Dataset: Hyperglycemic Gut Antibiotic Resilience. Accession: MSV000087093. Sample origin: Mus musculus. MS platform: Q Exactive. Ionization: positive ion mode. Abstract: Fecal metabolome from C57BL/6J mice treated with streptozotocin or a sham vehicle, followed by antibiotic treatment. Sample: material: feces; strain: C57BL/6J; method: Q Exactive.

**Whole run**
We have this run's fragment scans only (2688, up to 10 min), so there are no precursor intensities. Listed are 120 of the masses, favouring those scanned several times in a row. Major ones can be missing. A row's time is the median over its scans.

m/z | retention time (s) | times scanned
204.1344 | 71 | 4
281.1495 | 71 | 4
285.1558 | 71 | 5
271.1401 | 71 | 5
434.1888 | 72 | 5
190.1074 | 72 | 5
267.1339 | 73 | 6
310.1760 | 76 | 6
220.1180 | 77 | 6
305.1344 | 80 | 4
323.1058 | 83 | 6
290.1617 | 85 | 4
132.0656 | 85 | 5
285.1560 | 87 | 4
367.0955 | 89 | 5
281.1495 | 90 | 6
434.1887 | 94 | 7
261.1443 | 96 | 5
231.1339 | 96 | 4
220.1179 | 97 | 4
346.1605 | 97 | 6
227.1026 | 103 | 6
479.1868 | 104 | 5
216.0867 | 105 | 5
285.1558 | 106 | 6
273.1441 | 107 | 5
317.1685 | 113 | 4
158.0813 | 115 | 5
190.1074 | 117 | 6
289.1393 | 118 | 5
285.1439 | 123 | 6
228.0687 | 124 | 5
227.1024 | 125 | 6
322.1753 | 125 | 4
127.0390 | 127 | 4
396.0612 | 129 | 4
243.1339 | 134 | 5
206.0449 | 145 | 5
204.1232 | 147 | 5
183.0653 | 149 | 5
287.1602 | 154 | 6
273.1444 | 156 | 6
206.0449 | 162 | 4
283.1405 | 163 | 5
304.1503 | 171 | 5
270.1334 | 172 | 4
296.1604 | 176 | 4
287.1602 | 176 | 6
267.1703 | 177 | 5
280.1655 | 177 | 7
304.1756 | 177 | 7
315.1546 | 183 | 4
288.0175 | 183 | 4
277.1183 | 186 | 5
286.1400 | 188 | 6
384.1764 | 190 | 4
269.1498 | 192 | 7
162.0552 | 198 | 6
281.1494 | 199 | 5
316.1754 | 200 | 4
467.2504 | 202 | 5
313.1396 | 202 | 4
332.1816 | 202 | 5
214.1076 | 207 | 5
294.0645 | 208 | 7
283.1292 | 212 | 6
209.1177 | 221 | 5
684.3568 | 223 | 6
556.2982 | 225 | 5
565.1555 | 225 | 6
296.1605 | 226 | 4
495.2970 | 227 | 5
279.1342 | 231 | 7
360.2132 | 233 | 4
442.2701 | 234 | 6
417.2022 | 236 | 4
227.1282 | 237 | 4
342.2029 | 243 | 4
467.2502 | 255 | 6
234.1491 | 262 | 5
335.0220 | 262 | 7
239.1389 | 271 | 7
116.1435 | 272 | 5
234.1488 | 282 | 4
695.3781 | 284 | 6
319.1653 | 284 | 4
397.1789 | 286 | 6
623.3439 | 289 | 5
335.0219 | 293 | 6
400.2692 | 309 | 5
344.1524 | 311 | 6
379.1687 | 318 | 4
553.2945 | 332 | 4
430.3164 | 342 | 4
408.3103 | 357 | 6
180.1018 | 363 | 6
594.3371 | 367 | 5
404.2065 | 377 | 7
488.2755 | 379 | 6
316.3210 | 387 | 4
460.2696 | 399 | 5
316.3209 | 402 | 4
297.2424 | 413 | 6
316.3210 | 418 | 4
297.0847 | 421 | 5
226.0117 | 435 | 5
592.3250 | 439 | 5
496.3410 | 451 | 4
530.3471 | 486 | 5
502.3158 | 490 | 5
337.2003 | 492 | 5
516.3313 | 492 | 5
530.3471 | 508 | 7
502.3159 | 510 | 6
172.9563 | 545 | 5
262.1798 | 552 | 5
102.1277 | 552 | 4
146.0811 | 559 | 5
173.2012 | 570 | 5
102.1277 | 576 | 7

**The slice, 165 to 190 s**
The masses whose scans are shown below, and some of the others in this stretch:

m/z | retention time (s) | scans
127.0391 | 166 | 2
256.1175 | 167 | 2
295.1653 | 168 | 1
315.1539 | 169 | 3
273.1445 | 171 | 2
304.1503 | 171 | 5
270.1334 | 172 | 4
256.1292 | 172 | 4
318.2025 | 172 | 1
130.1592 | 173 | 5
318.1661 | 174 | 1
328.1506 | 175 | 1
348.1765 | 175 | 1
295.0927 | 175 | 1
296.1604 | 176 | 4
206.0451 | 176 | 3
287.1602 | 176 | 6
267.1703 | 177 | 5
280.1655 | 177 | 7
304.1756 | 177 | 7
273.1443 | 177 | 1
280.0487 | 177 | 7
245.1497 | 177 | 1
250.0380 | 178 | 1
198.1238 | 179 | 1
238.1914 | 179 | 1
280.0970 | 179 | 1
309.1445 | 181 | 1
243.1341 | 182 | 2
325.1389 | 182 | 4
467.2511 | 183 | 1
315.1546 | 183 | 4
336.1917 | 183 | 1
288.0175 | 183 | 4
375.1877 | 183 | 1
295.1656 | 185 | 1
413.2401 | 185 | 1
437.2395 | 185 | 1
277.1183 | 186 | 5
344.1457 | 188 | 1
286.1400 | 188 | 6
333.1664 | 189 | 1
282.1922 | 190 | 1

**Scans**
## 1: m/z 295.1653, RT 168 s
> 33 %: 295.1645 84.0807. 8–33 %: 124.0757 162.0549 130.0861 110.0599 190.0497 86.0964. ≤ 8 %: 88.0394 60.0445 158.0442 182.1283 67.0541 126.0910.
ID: Tentative composition C15H23N2O4+.
Peak assignments:
- 295.1645 C15H23N2O4+ precursor
- 162.0549 C9H8NO2+
- 158.0442 C6H8NO4+
- 130.0861 C6H12NO2+
- 126.0910 C7H12NO+
- 124.0757 C7H10NO+
- 110.0599 C6H8NO+
- 88.0394 C3H6NO2+
- 86.0964 C5H12N+
- 84.0807 C5H10N+
- 67.0541 C5H7+
- 60.0445 C2H6NO+

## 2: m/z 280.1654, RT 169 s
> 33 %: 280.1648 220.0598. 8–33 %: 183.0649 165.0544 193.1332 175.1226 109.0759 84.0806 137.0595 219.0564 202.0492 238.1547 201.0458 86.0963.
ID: Precursor loses C2H2O to 238.1547. Fragments with one fitting formula: 109.0759 C6H9N2+, 86.0963 C5H12N+, 84.0806 C5H10N+.

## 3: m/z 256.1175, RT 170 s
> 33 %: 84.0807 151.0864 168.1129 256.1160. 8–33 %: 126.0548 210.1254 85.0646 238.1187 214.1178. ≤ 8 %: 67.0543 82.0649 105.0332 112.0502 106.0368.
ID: Tentative composition C12H18NO5+.

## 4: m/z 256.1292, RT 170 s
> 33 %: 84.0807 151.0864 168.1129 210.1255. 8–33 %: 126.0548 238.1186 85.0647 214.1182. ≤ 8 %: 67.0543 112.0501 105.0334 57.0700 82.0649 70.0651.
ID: Ion C11H18N3O4+, likely [M+H]+ of C11H17N3O4; structure open. Likely class: Carboxylic acids and derivatives.
Structure candidates for C11H17N3O4 [M+H]+, most likely first:
- 11% CC(=O)NC(CCCCNC(=O)CC#N)C(=O)O (in silico)
- 89% other
Peak assignments:
- 238.1186 C11H16N3O3+ (H2O lost)
- 214.1182 C9H16N3O3+ (C2H2O lost)
- 168.1129 C8H14N3O+ (C3H4O3 lost)
- 151.0864 C8H11N2O+
- 126.0548 C6H8NO2+
- 112.0501 C4H6N3O+
- 105.0334 C7H5O+
- 85.0647 C5H9O+
- 84.0807 C5H10N+
- 67.0543 C5H7+

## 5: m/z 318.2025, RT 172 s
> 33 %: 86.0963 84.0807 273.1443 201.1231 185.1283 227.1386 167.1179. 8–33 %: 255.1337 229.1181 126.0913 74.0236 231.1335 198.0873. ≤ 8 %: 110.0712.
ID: Tentative composition C14H28N3O5+. This spectrum alone may not be enough to confirm it.
Peak assignments:
- 273.1443 C12H21N2O5+ (C2H7N lost)
- 255.1337 C12H19N2O4+
- 231.1335 C10H19N2O4+ (C4H9NO lost)
- 229.1181 C10H17N2O4+ (C4H11NO lost)
- 227.1386 C11H19N2O3+ (C3H9NO2 lost)
- 201.1231 C9H17N2O3+
- 185.1283 C9H17N2O2+
- 167.1179 C9H15N2O+
- 126.0913 C7H12NO+
- 110.0712 C5H8N3+
- 86.0963 C5H12N+
- 84.0807 C5H10N+
- 74.0236 C2H4NO2+

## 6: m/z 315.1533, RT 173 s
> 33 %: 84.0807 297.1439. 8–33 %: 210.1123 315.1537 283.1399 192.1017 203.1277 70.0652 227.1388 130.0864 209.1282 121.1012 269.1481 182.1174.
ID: Tentative composition C14H23N2O6+.
Structure candidates, most likely first:
- 18% CC(=O)NC(CCCCNC(CCCC(=O)O)C(=O)O)C(=O)O as [M+H-H2O]+ (in silico)
- 5% CC(=O)NC(CCCCN1C(C)=C(O)C(=O)C1(C)O)C(=O)O as [M+H]+
- 77% other
Peak assignments:
- 315.1537 C14H23N2O6+ precursor
- 297.1439 C14H21N2O5+ (H2O lost)
- 269.1481 C13H21N2O4+ (CH2O2 lost)
- 227.1388 C11H19N2O3+ (C3H4O3 lost)
- 210.1123 C11H16NO3+
- 209.1282 C11H17N2O2+
- 203.1277 C10H19O4+
- 192.1017 C11H14NO2+
- 182.1174 C10H16NO2+
- 130.0864 C6H12NO2+
- 121.1012 C9H13+
- 84.0807 C5H10N+
- 70.0652 C4H8N+

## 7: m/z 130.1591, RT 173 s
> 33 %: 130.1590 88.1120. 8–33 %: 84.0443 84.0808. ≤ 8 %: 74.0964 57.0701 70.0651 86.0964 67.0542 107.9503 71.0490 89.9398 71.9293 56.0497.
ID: Tentative composition C8H20N+.
Peak assignments:
- 130.1590 C8H20N+ precursor
- 88.1120 C5H14N+ (C3H6 lost)
- 86.0964 C5H12N+ (C3H8 lost)
- 74.0964 C4H12N+ (C4H8 lost)
- 57.0701 C4H9+ (C4H11N lost)

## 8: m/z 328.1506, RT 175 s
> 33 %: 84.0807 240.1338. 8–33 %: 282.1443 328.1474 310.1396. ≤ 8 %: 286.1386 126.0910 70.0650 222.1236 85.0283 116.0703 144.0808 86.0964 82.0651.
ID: Ion C14H22N3O6+, likely [M+H]+ of C14H21N3O6; structure open. Likely class: Carboxylic acids and derivatives.
Peak assignments:
- 328.1474 C14H22N3O6+ precursor
- 310.1396 C14H20N3O5+ (H2O lost)
- 286.1386 C12H20N3O5+ (C2H2O lost)
- 282.1443 C13H20N3O4+ (CH2O2 lost)
- 240.1338 C11H18N3O3+ (C3H4O3 lost)
- 222.1236 C11H16N3O2+
- 126.0910 C7H12NO+
- 85.0283 C4H5O2+
- 84.0807 C5H10N+
- 70.0650 C4H8N+

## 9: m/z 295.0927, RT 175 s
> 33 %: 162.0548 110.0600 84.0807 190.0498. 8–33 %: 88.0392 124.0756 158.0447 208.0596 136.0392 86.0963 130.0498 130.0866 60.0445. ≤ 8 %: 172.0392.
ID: Ion C13H15N2O6+, likely [M+H]+ of C13H14N2O6; structure open.
Peak assignments:
- 208.0596 C10H10NO4+ (C3H5NO2 lost)
- 190.0498 C10H8NO3+
- 172.0392 C10H6NO2+
- 162.0548 C9H8NO2+
- 158.0447 C6H8NO4+
- 136.0392 C7H6NO2+
- 130.0498 C5H8NO3+
- 124.0756 C7H10NO+
- 110.0600 C6H8NO+
- 88.0392 C3H6NO2+
- 84.0807 C5H10N+
- 60.0445 C2H6NO+

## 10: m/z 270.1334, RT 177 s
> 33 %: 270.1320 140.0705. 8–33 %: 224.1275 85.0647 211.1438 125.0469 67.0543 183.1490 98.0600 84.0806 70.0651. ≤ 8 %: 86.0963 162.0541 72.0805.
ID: Ion C13H20NO5+, likely [M+H]+ of C13H19NO5; structure open. This scan alone may not settle the call.
Peak assignments:
- 270.1320 C13H20NO5+ precursor
- 224.1275 C12H18NO3+ (CH2O2 lost)
- 140.0705 C7H10NO2+
- 125.0469 C6H7NO2+•
- 98.0600 C5H8NO+
- 86.0963 C5H12N+
- 85.0647 C5H9O+
- 84.0806 C5H10N+
- 72.0805 C4H10N+
- 70.0651 C4H8N+
- 67.0543 C5H7+

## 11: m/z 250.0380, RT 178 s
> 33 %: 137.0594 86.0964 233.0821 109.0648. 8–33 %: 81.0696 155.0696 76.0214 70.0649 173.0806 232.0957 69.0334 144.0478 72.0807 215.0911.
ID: Fragments with one fitting formula: 109.0648 C7H9O+, 81.0696 C6H9+, 72.0807 C4H10N+, 70.0649 C4H8N+, 69.0334 C4H5O+.

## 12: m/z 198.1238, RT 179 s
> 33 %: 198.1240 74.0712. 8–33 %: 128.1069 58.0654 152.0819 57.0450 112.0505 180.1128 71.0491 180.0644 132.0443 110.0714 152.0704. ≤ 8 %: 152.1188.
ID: Ion formula C9H16N3O2+; adduct and structure open.
Peak assignments:
- 198.1240 C9H16N3O2+ precursor
- 180.1128 C9H14N3O+ (H2O lost)
- 152.1188 C8H14N3+ (CH2O2 lost)
- 152.0819 C7H10N3O+ (C2H6O lost)
- 152.0704 C8H10NO2+ (CH6N2 lost)
- 128.1069 C7H14NO+ (C2H2N2O lost)
- 112.0505 C4H6N3O+ (C5H10O lost)
- 110.0714 C5H8N3+ (C4H8O2 lost)
- 71.0491 C4H7O+
- 58.0654 C3H8N+
- 57.0450 C2H5N2+

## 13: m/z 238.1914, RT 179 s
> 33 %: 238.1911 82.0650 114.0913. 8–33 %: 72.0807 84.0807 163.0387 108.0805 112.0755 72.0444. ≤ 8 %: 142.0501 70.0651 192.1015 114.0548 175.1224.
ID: Tentative composition C13H24N3O+.
Structure candidates for C13H23N3O [M+H]+, most likely first:
- 13% CC(=O)NCCCCNCCCn1cccc1 (in silico)
- 87% other
Peak assignments:
- 238.1911 C13H24N3O+ precursor
- 175.1224 C11H15N2+
- 114.0913 C6H12NO+
- 112.0755 C6H10NO+
- 108.0805 C7H10N+
- 84.0807 C5H10N+
- 82.0650 C5H8N+
- 72.0807 C4H10N+
- 72.0444 C3H6NO+
- 70.0651 C4H8N+

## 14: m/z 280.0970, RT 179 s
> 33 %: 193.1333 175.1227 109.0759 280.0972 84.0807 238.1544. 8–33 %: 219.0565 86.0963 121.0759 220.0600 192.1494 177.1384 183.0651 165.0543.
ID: Fragments with one fitting formula: 121.0759 C7H9N2+, 109.0759 C6H9N2+, 86.0963 C5H12N+, 84.0807 C5H10N+.

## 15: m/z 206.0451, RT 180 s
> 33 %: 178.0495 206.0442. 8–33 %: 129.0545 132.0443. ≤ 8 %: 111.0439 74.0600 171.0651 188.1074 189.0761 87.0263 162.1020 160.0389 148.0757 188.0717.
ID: [M+H]+ of C10H7NO4; best candidate, uncertain: xanthurenic acid, O=C(O)c1cc(O)c2cccc(O)c2n1. Likely class: Quinolines and derivatives.
Structure candidates for C10H7NO4 [M+H]+, most likely first:
- 55% xanthurenic acid, O=C(O)c1cc(O)c2cccc(O)c2n1
- 5% 6-hydroxykynurenic acid, O=C(O)c1cc(=O)c2cc(O)ccc2[nH]1
- 40% other
Peak assignments:
- 206.0442 C10H8NO4+ precursor
- 178.0495 C9H8NO3+ (CO lost)
- 132.0443 C8H6NO+ (C2H2O3 lost)

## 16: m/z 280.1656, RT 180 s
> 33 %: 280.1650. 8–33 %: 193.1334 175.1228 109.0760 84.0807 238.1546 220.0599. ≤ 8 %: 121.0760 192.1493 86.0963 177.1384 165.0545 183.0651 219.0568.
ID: Precursor loses C2H2O to 238.1546. Ranked ion formulas (unconfirmed): C14H22N3O3+, score 0.89. If right, neutral C14H21N3O3, [M+H]+. Under C14H22N3O3+: peaks explained: 238.1546 C12H20N3O2+, 193.1334 C11H17N2O+, 192.1493 C11H18N3+, 177.1384 C11H17N2+, 175.1228 C11H15N2+, 165.0545 C9H9O3+, 121.0760 C7H9N2+, 109.0760 C6H9N2+, 86.0963 C5H12N+, 84.0807 C5H10N+.

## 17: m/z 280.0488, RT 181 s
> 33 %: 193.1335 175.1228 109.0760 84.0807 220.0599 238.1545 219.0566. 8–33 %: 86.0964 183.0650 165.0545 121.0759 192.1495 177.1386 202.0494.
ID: Fragments with one fitting formula: 121.0759 C7H9N2+, 109.0760 C6H9N2+, 86.0964 C5H12N+, 84.0807 C5H10N+.

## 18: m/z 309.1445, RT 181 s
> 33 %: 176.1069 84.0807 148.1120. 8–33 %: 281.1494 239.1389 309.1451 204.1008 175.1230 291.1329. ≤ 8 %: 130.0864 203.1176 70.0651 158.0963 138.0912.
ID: Ion C15H21N2O5+, likely [M+H]+ of C15H20N2O5; structure open.
Peak assignments:
- 309.1451 C15H21N2O5+ precursor
- 291.1329 C15H19N2O4+ (H2O lost)
- 281.1494 C14H21N2O4+ (CO lost)
- 239.1389 C12H19N2O3+ (C3H2O2 lost)
- 204.1008 C12H14NO2+
- 203.1176 C12H15N2O+
- 176.1069 C11H14NO+
- 175.1230 C11H15N2+
- 158.0963 C11H12N+
- 148.1120 C10H14N+
- 138.0912 C8H12NO+
- 130.0864 C6H12NO2+
- 84.0807 C5H10N+
- 70.0651 C4H8N+

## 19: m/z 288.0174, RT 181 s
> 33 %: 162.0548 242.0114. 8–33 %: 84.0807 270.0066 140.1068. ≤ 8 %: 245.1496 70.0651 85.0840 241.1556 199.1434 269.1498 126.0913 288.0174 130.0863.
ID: Ion C10H10NO7S+, likely [M+H]+ of C10H9NO7S; structure open.
Structure candidates for C10H9NO7S [M+H]+, most likely first:
- 11% O=C(O)CC1C(=O)Nc2ccc(OS(=O)(=O)O)cc21 (in silico)
- 89% other
Peak assignments:
- 288.0174 C10H10NO7S+ precursor
- 270.0066 C10H8NO6S+ (H2O lost)
- 242.0114 C9H8NO5S+ (CH2O2 lost)
- 162.0548 C9H8NO2+

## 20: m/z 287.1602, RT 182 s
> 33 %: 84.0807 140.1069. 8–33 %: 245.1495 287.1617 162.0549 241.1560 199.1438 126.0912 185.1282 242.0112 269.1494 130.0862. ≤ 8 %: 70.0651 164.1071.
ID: Ion C13H23N2O5+, likely [M+H]+ of C13H22N2O5; structure open. Likely class: Carboxylic acids and derivatives.
Peak assignments:
- 287.1617 C13H23N2O5+ precursor
- 269.1494 C13H21N2O4+ (H2O lost)
- 245.1495 C11H21N2O4+ (C2H2O lost)
- 199.1438 C10H19N2O2+ (C3H4O3 lost)
- 185.1282 C9H17N2O2+
- 164.1071 C10H14NO+
- 140.1069 C8H14NO+
- 130.0862 C6H12NO2+
- 126.0912 C7H12NO+
- 84.0807 C5H10N+
- 70.0651 C4H8N+

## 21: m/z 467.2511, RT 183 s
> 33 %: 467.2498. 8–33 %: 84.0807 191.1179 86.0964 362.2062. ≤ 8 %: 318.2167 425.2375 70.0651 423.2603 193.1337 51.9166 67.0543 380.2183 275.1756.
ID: Tentative composition C22H35N4O7+. Likely class: Carboxylic acids and derivatives.
Structure candidates for C22H34N4O7 [M+H]+, most likely first:
- 11% CC(=O)NC(CCCCN=c1ccn(CCCCC(NC(C)=O)C(=O)O)c(C)c1O)C(=O)O
- 89% other
Peak assignments:
- 467.2498 C22H35N4O7+ precursor
- 425.2375 C20H33N4O6+ (C2H2O lost)
- 423.2603 C21H35N4O5+ (CO2 lost)
- 380.2183 C19H30N3O5+ (C3H5NO2 lost)
- 362.2062 C19H28N3O4+
- 318.2167 C18H28N3O2+
- 275.1756 C16H23N2O2+
- 193.1337 C11H17N2O+
- 191.1179 C11H15N2O+
- 86.0964 C5H12N+
- 84.0807 C5H10N+
- 70.0651 C4H8N+
- 67.0543 C5H7+

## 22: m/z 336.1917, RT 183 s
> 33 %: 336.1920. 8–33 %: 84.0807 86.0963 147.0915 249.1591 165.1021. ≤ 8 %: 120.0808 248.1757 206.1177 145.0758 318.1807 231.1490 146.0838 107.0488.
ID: Tentative composition C17H26N3O4+. This scan alone may not settle the call.
Peak assignments:
- 336.1920 C17H26N3O4+ precursor
- 318.1807 C17H24N3O3+ (H2O lost)
- 249.1591 C14H21N2O2+ (C3H5NO2 lost)
- 248.1757 C14H22N3O+ (C3H4O3 lost)
- 231.1490 C14H19N2O+
- 206.1177 C12H16NO2+
- 165.1021 C9H13N2O+
- 147.0915 C9H11N2+
- 146.0838 C9H10N2+•
- 145.0758 C9H9N2+
- 120.0808 C8H10N+
- 107.0488 C7H7O+
- 86.0963 C5H12N+
- 84.0807 C5H10N+

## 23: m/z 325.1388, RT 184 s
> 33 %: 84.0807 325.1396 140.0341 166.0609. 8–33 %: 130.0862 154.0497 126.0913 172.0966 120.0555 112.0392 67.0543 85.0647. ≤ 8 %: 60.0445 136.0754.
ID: Fragments with one fitting formula: 154.0497 C7H8NO3+, 140.0341 C6H6NO3+, 130.0862 C6H12NO2+, 126.0913 C7H12NO+, 120.0555 C6H6N3+, 112.0392 C5H6NO2+, 85.0647 C5H9O+, 84.0807 C5H10N+, 67.0543 C5H7+, 60.0445 C2H6NO+.

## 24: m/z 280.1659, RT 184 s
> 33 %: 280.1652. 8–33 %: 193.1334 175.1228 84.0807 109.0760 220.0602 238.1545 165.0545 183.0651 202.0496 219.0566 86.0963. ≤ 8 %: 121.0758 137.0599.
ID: Precursor loses C2H2O to 238.1545. Fragments with one fitting formula: 121.0758 C7H9N2+, 109.0760 C6H9N2+, 86.0963 C5H12N+, 84.0807 C5H10N+. Ranked ion formulas (unconfirmed): C14H22N3O3+, score 0.18.

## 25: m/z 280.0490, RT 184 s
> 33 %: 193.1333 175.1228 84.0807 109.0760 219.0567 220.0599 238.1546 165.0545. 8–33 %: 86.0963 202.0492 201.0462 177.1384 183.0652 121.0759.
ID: Fragments with one fitting formula: 121.0759 C7H9N2+, 109.0760 C6H9N2+, 86.0963 C5H12N+, 84.0807 C5H10N+.

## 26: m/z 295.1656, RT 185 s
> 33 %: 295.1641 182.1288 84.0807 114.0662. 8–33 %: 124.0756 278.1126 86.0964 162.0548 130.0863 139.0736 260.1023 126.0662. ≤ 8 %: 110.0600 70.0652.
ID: Ion formula C15H23N2O4+; adduct and structure open. This scan alone may not settle the call.

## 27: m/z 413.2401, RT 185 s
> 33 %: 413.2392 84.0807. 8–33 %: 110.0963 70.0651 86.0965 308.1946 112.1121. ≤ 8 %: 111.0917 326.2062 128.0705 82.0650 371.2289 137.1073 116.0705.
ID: Tentative composition C19H33N4O6+.
Peak assignments:
- 413.2392 C19H33N4O6+ precursor
- 371.2289 C17H31N4O5+ (C2H2O lost)
- 326.2062 C16H28N3O4+ (C3H5NO2 lost)
- 137.1073 C8H13N2+
- 128.0705 C6H10NO2+
- 116.0705 C5H10NO2+
- 112.1121 C7H14N+
- 111.0917 C6H11N2+
- 110.0963 C7H12N+
- 86.0965 C5H12N+
- 84.0807 C5H10N+
- 82.0650 C5H8N+
- 70.0651 C4H8N+

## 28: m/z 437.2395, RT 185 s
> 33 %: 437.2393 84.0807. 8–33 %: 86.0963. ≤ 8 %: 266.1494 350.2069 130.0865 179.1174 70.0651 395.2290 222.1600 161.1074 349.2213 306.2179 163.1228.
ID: Precursor loses C2H2O to 395.2290. Fragments with one fitting formula: 163.1228 C10H15N2+, 161.1074 C10H13N2+, 130.0865 C6H12NO2+, 86.0963 C5H12N+, 84.0807 C5H10N+, 70.0651 C4H8N+. Ranked ion formulas (unconfirmed): C21H33N4O6+, score 0.49.

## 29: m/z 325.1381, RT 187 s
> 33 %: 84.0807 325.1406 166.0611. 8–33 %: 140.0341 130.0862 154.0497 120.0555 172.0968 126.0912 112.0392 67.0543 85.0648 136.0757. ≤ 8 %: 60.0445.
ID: Fragments with one fitting formula: 172.0968 C8H14NO3+, 154.0497 C7H8NO3+, 140.0341 C6H6NO3+, 136.0757 C8H10NO+, 130.0862 C6H12NO2+, 126.0912 C7H12NO+, 120.0555 C6H6N3+, 112.0392 C5H6NO2+, 85.0648 C5H9O+, 84.0807 C5H10N+, 67.0543 C5H7+, 60.0445 C2H6NO+.

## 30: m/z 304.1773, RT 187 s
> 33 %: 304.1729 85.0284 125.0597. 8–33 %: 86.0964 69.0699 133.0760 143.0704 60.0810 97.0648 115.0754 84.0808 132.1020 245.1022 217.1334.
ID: Fragments with one fitting formula: 143.0704 C7H11O3+, 133.0760 C8H9N2+, 132.1020 C6H14NO2+, 125.0597 C7H9O2+, 115.0754 C6H11O2+, 97.0648 C6H9O+, 86.0964 C5H12N+, 85.0284 C4H5O2+, 84.0808 C5H10N+, 69.0699 C5H9+, 60.0810 C3H10N+.

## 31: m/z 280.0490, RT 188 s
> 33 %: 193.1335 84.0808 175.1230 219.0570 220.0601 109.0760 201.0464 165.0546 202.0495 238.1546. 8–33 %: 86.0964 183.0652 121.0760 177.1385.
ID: Fragments with one fitting formula: 121.0760 C7H9N2+, 109.0760 C6H9N2+, 86.0964 C5H12N+, 84.0808 C5H10N+.

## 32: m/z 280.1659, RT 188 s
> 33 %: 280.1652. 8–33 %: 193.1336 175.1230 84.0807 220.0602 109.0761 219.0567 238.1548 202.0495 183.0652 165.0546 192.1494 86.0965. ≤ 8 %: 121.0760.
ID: Precursor loses C2H2O to 238.1548. Ranked ion formulas (unconfirmed): C14H22N3O3+, score 0.77. If right, neutral C14H21N3O3, [M+H]+. Under C14H22N3O3+: peaks explained: 238.1548 C12H20N3O2+, 193.1336 C11H17N2O+, 192.1494 C11H18N3+, 175.1230 C11H15N2+, 165.0546 C9H9O3+, 121.0760 C7H9N2+, 109.0761 C6H9N2+, 86.0965 C5H12N+, 84.0807 C5H10N+.

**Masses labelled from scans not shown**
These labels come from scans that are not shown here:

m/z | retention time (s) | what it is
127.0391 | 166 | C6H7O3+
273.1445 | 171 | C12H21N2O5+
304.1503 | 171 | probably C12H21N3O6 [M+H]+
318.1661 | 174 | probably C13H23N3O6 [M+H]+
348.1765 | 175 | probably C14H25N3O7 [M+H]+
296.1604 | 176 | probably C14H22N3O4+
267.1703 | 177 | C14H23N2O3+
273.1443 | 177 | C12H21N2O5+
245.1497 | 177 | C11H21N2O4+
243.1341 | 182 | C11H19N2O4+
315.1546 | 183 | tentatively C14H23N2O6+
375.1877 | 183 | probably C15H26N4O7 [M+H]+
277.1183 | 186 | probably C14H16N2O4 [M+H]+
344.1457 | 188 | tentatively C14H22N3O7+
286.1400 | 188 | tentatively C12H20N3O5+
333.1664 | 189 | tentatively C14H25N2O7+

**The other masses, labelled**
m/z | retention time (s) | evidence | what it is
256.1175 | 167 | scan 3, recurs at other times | tentatively C12H18NO5+ (perhaps background, or a peak's tail)
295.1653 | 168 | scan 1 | tentatively C15H23N2O4+
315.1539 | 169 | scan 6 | tentatively C14H23N2O6+
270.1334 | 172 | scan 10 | probably C13H19NO5 [M+H]+
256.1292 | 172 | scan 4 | probably C11H17N3O4 [M+H]+
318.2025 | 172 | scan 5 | tentatively C14H28N3O5+
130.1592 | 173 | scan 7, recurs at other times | tentatively C8H20N+ (perhaps background, or a peak's tail)
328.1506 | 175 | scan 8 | probably C14H21N3O6 [M+H]+
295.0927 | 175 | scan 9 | probably C13H14N2O6 [M+H]+
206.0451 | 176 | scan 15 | tentatively xanthurenic acid, C10H7NO4 [M+H]+
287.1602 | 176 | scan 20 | probably C13H22N2O5 [M+H]+
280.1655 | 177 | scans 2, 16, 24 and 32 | not assigned
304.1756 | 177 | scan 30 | not assigned
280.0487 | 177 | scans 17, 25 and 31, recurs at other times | not assigned (perhaps background, or a peak's tail)
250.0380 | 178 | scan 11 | not assigned
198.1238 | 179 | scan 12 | C9H16N3O2+
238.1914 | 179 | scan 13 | tentatively C13H24N3O+
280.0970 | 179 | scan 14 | not assigned
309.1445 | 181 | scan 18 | probably C15H20N2O5 [M+H]+
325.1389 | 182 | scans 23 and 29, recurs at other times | not assigned (perhaps background, or a peak's tail)
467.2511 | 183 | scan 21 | tentatively C22H35N4O7+
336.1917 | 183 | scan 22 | tentatively C17H26N3O4+
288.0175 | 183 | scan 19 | probably C10H9NO7S [M+H]+
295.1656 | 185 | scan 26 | probably C15H23N2O4+
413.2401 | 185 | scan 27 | tentatively C19H33N4O6+
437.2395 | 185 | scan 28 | not assigned
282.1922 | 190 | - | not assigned